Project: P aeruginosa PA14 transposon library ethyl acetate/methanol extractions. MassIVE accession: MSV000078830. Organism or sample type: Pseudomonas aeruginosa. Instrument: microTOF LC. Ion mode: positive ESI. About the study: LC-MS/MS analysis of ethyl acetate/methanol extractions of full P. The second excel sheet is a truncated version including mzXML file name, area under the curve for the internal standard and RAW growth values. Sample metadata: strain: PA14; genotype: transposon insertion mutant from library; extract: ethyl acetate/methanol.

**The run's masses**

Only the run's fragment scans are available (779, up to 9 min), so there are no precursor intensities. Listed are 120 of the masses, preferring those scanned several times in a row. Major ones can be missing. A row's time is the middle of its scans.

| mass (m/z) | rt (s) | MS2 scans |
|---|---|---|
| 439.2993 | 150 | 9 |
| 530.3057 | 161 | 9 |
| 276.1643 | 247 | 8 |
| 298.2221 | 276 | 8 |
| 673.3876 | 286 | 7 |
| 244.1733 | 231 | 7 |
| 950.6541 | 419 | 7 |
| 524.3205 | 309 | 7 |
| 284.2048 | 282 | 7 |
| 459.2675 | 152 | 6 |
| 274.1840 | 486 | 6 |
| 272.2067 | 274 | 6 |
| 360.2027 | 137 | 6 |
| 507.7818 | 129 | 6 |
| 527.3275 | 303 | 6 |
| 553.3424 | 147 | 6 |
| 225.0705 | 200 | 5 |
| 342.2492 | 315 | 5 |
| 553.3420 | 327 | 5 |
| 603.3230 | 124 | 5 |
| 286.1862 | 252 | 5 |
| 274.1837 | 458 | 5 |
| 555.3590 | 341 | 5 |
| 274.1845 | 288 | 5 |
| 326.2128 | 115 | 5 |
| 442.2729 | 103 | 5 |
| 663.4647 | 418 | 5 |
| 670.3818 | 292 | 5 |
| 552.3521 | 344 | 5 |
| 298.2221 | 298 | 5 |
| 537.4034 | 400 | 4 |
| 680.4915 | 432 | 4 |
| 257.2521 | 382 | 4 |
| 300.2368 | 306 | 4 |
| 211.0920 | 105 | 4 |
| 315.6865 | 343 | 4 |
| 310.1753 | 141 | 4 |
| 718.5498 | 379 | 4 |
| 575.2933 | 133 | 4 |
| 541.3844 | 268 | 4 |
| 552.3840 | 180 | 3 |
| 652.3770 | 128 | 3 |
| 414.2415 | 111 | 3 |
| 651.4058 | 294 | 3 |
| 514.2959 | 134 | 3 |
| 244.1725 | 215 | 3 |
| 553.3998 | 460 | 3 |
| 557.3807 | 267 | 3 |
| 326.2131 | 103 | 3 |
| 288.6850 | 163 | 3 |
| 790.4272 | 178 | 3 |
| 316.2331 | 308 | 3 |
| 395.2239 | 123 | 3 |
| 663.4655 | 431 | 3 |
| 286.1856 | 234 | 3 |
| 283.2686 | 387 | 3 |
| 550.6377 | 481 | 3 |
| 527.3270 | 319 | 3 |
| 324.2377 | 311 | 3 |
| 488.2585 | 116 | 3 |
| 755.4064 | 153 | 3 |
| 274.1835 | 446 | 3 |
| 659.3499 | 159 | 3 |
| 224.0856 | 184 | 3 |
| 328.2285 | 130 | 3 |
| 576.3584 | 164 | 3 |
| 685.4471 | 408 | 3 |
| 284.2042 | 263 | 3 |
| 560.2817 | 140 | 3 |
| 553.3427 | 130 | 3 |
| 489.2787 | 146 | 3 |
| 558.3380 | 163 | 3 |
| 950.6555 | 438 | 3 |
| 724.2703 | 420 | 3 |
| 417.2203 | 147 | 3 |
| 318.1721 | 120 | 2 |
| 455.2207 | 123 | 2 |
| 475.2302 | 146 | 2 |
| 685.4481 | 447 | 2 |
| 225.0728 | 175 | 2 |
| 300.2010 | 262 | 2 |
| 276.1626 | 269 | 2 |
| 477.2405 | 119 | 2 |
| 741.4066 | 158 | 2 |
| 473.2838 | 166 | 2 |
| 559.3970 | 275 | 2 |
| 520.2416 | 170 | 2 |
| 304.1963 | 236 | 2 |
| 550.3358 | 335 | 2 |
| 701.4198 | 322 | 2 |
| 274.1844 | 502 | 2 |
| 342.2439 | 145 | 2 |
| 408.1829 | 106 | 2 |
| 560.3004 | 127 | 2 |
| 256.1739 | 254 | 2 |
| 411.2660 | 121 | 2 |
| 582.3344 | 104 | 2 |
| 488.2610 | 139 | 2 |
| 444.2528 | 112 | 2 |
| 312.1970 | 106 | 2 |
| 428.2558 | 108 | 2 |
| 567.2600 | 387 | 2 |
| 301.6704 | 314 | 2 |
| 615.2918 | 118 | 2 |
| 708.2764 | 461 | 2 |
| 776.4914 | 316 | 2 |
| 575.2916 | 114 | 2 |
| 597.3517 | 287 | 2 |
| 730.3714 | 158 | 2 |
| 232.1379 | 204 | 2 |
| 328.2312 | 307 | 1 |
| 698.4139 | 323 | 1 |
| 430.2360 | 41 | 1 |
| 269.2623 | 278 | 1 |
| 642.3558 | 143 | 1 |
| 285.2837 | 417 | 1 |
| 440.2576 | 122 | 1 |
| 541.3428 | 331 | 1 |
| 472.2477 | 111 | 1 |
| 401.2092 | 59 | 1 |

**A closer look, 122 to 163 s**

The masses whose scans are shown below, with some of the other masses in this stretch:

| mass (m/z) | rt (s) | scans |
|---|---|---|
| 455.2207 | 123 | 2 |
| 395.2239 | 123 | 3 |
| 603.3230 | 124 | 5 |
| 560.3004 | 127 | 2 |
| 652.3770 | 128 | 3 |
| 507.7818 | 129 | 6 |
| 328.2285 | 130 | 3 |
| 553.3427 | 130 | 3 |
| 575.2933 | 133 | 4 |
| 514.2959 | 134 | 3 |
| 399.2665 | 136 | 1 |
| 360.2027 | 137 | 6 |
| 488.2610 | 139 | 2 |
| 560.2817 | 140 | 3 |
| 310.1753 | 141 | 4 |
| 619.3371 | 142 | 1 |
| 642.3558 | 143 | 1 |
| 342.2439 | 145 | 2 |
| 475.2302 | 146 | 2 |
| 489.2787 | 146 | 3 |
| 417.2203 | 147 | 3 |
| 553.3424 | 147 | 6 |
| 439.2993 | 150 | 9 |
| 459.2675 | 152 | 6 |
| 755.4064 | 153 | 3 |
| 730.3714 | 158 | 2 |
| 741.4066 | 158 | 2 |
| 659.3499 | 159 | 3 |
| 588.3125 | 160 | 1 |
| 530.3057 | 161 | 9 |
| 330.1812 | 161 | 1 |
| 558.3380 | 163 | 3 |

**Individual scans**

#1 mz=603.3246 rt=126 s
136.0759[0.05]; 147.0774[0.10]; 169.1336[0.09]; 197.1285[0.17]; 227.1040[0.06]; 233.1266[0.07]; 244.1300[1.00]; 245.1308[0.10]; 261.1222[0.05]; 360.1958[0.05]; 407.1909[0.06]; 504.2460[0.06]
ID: [M+H]+ of C29H42N6O8; probably CC(C)C(N)C(=O)N1CCCC1C(=O)NC(Cc1ccc(O)cc1)C(=O)N1CCCC1C(=O)NC(CCC(N)=O)C(=O)O or a near isomer. Estimated probability 0.78. Class: Polypeptides.
Peak assignments: 136.0759 C8H10NO+; 147.0774 C5H11N2O3+; 169.1336 C9H17N2O+; 197.1285 C10H17N2O2+; 244.1300 C10H18N3O4+; 504.2460 C24H34N5O7+ loss of C5H9NO

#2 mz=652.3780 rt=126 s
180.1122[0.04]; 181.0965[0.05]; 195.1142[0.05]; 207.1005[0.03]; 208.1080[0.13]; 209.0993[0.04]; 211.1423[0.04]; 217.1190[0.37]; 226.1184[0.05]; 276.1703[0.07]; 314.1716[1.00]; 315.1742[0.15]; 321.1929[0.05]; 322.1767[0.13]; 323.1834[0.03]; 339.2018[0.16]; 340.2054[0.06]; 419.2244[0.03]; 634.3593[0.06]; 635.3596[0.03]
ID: Likely formula C30H49N7O9 ([M+H]+, ion C30H50N7O9+). Estimated probability 0.90. Class: Polypeptides.
Ranked candidates for C30H49N7O9 [M+H]+: 13% CC(C)CC(NC(=O)C1CCCN1C(=O)C(N)CCC(N)=O)C(=O)N1CCCC1C(=O)N1CCCC1C(=O)NC(C(=O)O)C(C)O (in silico); 87% not listed
Peak assignments: 180.1122 C9H14N3O+; 181.0965 C9H13N2O2+; 195.1142 C10H15N2O2+; 208.1080 C10H14N3O2+; 226.1184 C10H16N3O3+; 276.1703 C15H22N3O2+; 634.3593 C30H48N7O8+ loss of H2O

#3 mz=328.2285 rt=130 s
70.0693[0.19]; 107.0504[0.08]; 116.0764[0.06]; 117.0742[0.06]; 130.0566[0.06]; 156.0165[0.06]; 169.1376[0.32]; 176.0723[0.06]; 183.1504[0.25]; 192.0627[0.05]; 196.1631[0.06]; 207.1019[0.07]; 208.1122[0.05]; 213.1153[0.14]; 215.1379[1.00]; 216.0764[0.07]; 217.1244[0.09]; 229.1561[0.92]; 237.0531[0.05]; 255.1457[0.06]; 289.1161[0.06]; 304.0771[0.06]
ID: Best ion formula, uncertain: C21H30NO2+. The call may need more than this one scan. Some main peaks are unassigned, so the spectrum may be mixed.

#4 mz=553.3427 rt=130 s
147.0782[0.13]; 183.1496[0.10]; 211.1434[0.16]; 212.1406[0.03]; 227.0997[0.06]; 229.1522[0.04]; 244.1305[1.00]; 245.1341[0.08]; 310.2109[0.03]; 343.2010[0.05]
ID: Tentatively CC(C)CC(N)C(=O)N1CCCC1C(=O)NC(C(=O)N1CCCC1C(=O)NC(CCC(N)=O)C(=O)O)C(C)C or a related isomer (C26H44N6O7, [M+H]+). Estimated probability 0.53.
Peak assignments: 147.0782 C5H11N2O3+; 183.1496 C10H19N2O+; 211.1434 C11H19N2O2+; 227.0997 C5H15N4O6+

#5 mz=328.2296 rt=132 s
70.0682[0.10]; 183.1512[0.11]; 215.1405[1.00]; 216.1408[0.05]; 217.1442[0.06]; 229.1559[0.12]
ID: Best ion formula, uncertain: C21H30NO2+. The call may need more than this one scan. Estimated probability 0.53.
Peak assignments: 215.1405 C15H19O+; 216.1408 C14H18NO+; 229.1559 C16H21O+ loss of C5H9NO

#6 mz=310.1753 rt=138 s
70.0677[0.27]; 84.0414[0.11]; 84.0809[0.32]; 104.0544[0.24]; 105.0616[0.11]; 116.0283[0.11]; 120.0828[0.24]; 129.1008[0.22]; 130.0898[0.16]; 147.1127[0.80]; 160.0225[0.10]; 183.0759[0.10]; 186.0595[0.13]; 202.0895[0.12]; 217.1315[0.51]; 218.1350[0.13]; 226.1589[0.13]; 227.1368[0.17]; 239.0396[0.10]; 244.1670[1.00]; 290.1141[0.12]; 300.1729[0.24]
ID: Best ion formula, uncertain: C15H24N3O4+. The call may need more than this one scan. Estimated probability 0.60.
Ranked candidates for C15H23N3O4 [M+H]+: 35% Pro-Pro-Pro, O=C(O)C1CCCN1C(=O)C1CCCN1C(=O)C1CCCN1; 65% not listed
Peak assignments: 84.0809 C5H10N+; 129.1008 C6H13N2O+; 147.1127 C6H15N2O2+; 183.0759 C8H11N2O3+; 217.1315 C13H17N2O+ loss of C2H7NO3; 227.1368 C11H19N2O3+ loss of C4H5NO; 244.1670 C11H22N3O3+ loss of C4H2O

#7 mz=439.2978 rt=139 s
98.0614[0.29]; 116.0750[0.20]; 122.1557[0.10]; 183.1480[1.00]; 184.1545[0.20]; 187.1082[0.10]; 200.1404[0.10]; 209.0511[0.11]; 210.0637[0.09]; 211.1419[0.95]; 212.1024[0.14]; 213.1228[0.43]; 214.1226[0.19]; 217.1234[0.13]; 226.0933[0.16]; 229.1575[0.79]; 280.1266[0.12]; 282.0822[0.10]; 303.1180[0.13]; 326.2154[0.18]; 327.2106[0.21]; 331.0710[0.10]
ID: Likely formula C22H38N4O5 ([M+H]+, ion C22H39N4O5+). A better scan would help confirm this. Estimated probability 0.80.
Ranked candidates for C22H38N4O5 [M+H]+: 5% CCC(C)C(N)C(=O)N1CCCC1C(=O)NC(CC(C)C)C(=O)N1CCCC1C(=O)O (in silico); 4% CC(C)CC(N)C(=O)N1CCCC1C(=O)NC(CC(C)C)C(=O)N1CCCC1C(=O)O (in silico); 3% CCC(C)C(NC(=O)C1CCCN1C(=O)C(N)CC(C)C)C(=O)N1CCCC1C(=O)O (in silico); 88% not listed
Peak assignments: 98.0614 C5H8NO+; 183.1480 C10H19N2O+; 187.1082 C8H15N2O3+; 200.1404 C9H18N3O2+; 212.1024 C9H14N3O3+; 213.1228 C10H17N2O3+; 214.1226 C14H16NO+; 217.1234 C14H17O2+; 229.1575 C16H21O+; 280.1266 C13H18N3O4+

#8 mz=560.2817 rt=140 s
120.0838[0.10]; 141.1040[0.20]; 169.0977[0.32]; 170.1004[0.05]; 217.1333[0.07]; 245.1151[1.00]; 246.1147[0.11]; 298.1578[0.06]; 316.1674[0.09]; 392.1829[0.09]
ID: [M+H]+ of C27H37N5O8; probably CC(N)C(=O)N1CCCC1C(=O)NC(Cc1ccccc1)C(=O)N1CCCC1C(=O)NC(CCC(=O)O)C(=O)O or a near isomer. Estimated probability 0.76.
Peak assignments: 141.1040 C7H13N2O+; 169.0977 C8H13N2O2+; 217.1333 C13H17N2O+

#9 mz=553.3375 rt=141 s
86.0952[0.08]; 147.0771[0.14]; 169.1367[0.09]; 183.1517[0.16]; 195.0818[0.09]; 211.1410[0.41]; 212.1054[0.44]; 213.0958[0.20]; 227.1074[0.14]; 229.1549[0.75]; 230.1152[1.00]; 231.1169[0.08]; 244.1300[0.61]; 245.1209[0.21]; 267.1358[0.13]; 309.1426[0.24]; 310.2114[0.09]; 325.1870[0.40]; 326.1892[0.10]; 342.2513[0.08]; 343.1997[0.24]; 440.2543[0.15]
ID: Best ion formula, uncertain: C26H45N6O7+. A better scan would help confirm this. Estimated probability 0.73.
Ranked candidates for C26H44N6O7 [M+H]+: 23% CC(C)CC(N)C(=O)N1CCCC1C(=O)NC(C(=O)N1CCCC1C(=O)NC(CCC(N)=O)C(=O)O)C(C)C; 5% CCC(C)C(N)C(=O)N1CCCC1C(=O)NC(C(=O)N1CCCC1C(=O)NC(CCC(N)=O)C(=O)O)C(C)C (in silico); 72% not listed
Peak assignments: 86.0952 C5H12N+; 147.0771 C5H11N2O3+; 211.1410 C6H19N4O4+; 229.1549 C11H21N2O3+; 244.1300 C10H18N3O4+; 325.1870 C15H25N4O4+

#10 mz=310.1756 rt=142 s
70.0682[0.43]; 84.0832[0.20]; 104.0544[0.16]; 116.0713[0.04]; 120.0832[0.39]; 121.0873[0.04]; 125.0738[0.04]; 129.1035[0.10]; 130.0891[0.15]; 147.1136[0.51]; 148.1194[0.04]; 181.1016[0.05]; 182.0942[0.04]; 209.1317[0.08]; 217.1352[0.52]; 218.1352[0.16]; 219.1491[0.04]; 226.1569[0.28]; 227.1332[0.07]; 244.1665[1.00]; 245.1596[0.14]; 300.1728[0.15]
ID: Best ion formula, uncertain: C15H24N3O4+. The call may need more than this one scan. Estimated probability 0.74.
Ranked candidates for C15H23N3O4 [M+H]+: 41% Pro-Pro-Pro, O=C(O)C1CCCN1C(=O)C1CCCN1C(=O)C1CCCN1; 59% not listed
Peak assignments: 116.0713 C5H10NO2+; 129.1035 C6H13N2O+; 147.1136 C6H15N2O2+; 181.1016 C14H13+; 217.1352 C13H17N2O+ loss of C2H7NO3; 219.1491 C13H19N2O+ loss of C2H5NO3; 226.1569 C11H20N3O2+ loss of C4H4O2; 244.1665 C11H22N3O3+ loss of C4H2O

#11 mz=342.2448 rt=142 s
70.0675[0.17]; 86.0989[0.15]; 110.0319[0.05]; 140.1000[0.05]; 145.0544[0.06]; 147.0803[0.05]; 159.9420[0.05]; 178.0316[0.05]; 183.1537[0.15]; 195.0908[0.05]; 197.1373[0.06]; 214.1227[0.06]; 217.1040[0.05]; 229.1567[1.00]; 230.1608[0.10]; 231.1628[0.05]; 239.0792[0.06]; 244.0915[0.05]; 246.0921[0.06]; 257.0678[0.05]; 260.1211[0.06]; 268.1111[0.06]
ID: Best ion formula, uncertain: C22H32NO2+. Estimated probability 0.53.
Peak assignments: 147.0803 C10H11O+; 214.1227 C14H16NO+; 229.1567 C16H21O+

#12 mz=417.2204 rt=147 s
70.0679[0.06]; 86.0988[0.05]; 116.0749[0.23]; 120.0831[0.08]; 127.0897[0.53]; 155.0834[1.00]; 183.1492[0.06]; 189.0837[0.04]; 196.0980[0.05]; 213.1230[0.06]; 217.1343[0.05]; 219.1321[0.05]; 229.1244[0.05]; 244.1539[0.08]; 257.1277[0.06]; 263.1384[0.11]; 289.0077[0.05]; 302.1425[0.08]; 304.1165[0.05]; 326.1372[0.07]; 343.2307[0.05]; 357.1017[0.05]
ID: Best ion formula, uncertain: C18H33N4O5S+. The call may need more than this one scan. Some main peaks are unassigned, so the spectrum may be mixed.

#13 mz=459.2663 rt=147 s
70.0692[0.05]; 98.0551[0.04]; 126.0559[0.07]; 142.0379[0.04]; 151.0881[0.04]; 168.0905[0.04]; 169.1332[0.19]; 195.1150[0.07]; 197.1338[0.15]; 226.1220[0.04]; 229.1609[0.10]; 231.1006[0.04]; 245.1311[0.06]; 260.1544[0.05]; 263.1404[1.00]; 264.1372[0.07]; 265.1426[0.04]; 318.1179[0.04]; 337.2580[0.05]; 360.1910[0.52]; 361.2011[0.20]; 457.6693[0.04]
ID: Best ion formula, uncertain: C24H35N4O5+. A better scan would help confirm this. Estimated probability 0.75.
Ranked candidates for C24H34N4O5 [M+H]+: 8% CC(C)C(N)C(=O)N1CCCC1C(=O)N1CCCC1C(=O)NC(Cc1ccccc1)C(=O)O (in silico); 4% CC(C)C(N)C(=O)N1CCCC1C(=O)NC(Cc1ccccc1)C(=O)N1CCCC1C(=O)O (in silico); 88% not listed
Peak assignments: 126.0559 C6H8NO2+; 169.1332 C9H17N2O+; 197.1338 C15H17+; 229.1609 C16H21O+; 360.1910 C19H26N3O4+ loss of C5H9NO

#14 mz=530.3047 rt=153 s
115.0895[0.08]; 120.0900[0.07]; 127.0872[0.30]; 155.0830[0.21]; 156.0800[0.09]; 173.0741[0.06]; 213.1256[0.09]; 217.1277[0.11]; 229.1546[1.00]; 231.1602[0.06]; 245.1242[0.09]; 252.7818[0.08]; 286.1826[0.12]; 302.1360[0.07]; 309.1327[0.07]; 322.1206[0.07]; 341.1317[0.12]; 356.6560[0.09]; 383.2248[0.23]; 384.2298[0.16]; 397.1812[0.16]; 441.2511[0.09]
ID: Tentatively CCC(C)C(NC(=O)C1CCCN1C(=O)CNC(=O)C1CCCN1C(=O)C(N)Cc1ccccc1)C(=O)O or a related isomer (C27H39N5O6, [M+H]+). A better scan would help confirm this. Estimated probability 0.52.
Ranked candidates for C27H39N5O6 [M+H]+: 33% CCC(C)C(NC(=O)C1CCCN1C(=O)CNC(=O)C1CCCN1C(=O)C(N)Cc1ccccc1)C(=O)O; 7% CC(C)CC(NC(=O)C1CCCN1C(=O)CNC(=O)C1CCCN1C(=O)C(N)Cc1ccccc1)C(=O)O (in silico); 3% CCC(C)C(NC(=O)C1CCCN1C(=O)C(Cc1ccccc1)NC(=O)C1CCCN1C(=O)CN)C(=O)O; 57% not listed
Peak assignments: 127.0872 C6H11N2O+; 155.0830 C7H11N2O2+; 156.0800 C11H10N+; 217.1277 C8H17N4O3+; 229.1546 C11H21N2O3+; 245.1242 C9H17N4O4+; 286.1826 C18H24NO2+; 384.2298 C22H30N3O3+; 441.2511 C24H33N4O4+ loss of C3H7NO2

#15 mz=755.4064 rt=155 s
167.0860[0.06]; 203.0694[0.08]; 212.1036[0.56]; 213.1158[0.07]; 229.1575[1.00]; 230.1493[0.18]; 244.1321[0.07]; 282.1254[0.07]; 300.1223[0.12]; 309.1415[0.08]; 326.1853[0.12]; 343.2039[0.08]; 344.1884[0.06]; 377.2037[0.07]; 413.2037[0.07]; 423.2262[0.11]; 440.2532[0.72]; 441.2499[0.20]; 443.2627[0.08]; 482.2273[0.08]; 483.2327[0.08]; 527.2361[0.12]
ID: Likely formula C33H54N8O12 ([M+H]+, ion C33H55N8O12+). Estimated probability 0.81.
Peak assignments: 167.0860 C13H11+; 212.1036 C9H14N3O3+; 229.1575 C16H21O+; 230.1493 C10H20N3O3+

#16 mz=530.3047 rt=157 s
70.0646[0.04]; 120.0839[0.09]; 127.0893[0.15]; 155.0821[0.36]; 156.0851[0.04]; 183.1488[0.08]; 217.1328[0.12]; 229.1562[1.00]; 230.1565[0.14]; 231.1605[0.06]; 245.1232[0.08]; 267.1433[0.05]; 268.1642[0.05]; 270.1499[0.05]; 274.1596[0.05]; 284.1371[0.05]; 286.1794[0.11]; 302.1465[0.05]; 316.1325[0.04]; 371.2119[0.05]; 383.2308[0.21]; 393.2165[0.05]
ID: Tentatively CCC(C)C(NC(=O)C1CCCN1C(=O)CNC(=O)C1CCCN1C(=O)C(N)Cc1ccccc1)C(=O)O or a related isomer (C27H39N5O6, [M+H]+). Estimated probability 0.52.
Ranked candidates for C27H39N5O6 [M+H]+: 36% CCC(C)C(NC(=O)C1CCCN1C(=O)CNC(=O)C1CCCN1C(=O)C(N)Cc1ccccc1)C(=O)O; 8% CC(C)CC(NC(=O)C1CCCN1C(=O)CNC(=O)C1CCCN1C(=O)C(N)Cc1ccccc1)C(=O)O (in silico); 4% CCC(C)C(NC(=O)C1CCCN1C(=O)C(Cc1ccccc1)NC(=O)C1CCCN1C(=O)CN)C(=O)O; 52% not listed
Peak assignments: 70.0646 C4H8N+; 155.0821 C7H11N2O2+; 183.1488 C10H19N2O+; 217.1328 C13H17N2O+; 230.1565 C15H20NO+; 245.1232 C9H17N4O4+; 267.1433 C12H19N4O3+; 270.1499 C17H20NO2+; 274.1596 C20H20N+; 316.1325 C16H18N3O4+

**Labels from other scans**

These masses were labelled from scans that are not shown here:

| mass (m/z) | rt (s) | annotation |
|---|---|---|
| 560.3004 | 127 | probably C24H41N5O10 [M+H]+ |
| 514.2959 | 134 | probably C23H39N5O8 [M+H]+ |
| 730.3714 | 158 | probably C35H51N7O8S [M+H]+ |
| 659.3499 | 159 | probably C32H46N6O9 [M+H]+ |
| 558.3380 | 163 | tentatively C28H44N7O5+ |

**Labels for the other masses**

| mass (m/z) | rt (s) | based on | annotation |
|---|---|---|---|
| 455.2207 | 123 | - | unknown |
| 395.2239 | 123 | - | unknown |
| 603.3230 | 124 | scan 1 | likely CC(C)C(N)C(=O)N1CCCC1C(=O)NC(Cc1ccc(O)cc1)C(=O)N1CCCC1C(=O)NC(CCC(N)=O)C(=O)O or an isomer, C29H42N6O8 [M+H]+ |
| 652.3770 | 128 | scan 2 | probably C30H49N7O9 [M+H]+ |
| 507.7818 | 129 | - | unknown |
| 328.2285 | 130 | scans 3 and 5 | tentatively C21H30NO2+ (the spectrum may be mixed) |
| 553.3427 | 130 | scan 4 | tentatively CC(C)CC(N)C(=O)N1CCCC1C(=O)NC(C(=O)N1CCCC1C(=O)NC(CCC(N)=O)C(=O)O)C(C)C or an isomer, C26H44N6O7 [M+H]+ |
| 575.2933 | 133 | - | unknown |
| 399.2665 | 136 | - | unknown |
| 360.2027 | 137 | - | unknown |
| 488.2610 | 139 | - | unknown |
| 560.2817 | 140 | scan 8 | likely CC(N)C(=O)N1CCCC1C(=O)NC(Cc1ccccc1)C(=O)N1CCCC1C(=O)NC(CCC(=O)O)C(=O)O or an isomer, C27H37N5O8 [M+H]+ |
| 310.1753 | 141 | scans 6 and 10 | tentatively C15H24N3O4+ |
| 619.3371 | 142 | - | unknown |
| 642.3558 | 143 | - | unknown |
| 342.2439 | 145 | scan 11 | tentatively C22H32NO2+ |
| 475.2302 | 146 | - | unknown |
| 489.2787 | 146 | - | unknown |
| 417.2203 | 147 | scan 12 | tentatively C18H33N4O5S+ (the spectrum may be mixed) |
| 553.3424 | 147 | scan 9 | tentatively C26H45N6O7+ |
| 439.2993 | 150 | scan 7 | probably C22H38N4O5 [M+H]+ |
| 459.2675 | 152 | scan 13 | tentatively C24H35N4O5+ |
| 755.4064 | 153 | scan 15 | probably C33H54N8O12 [M+H]+ |
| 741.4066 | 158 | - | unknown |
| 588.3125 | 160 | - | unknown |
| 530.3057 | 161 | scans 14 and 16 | tentatively CCC(C)C(NC(=O)C1CCCN1C(=O)CNC(=O)C1CCCN1C(=O)C(N)Cc1ccccc1)C(=O)O or an isomer, C27H39N5O6 [M+H]+ |
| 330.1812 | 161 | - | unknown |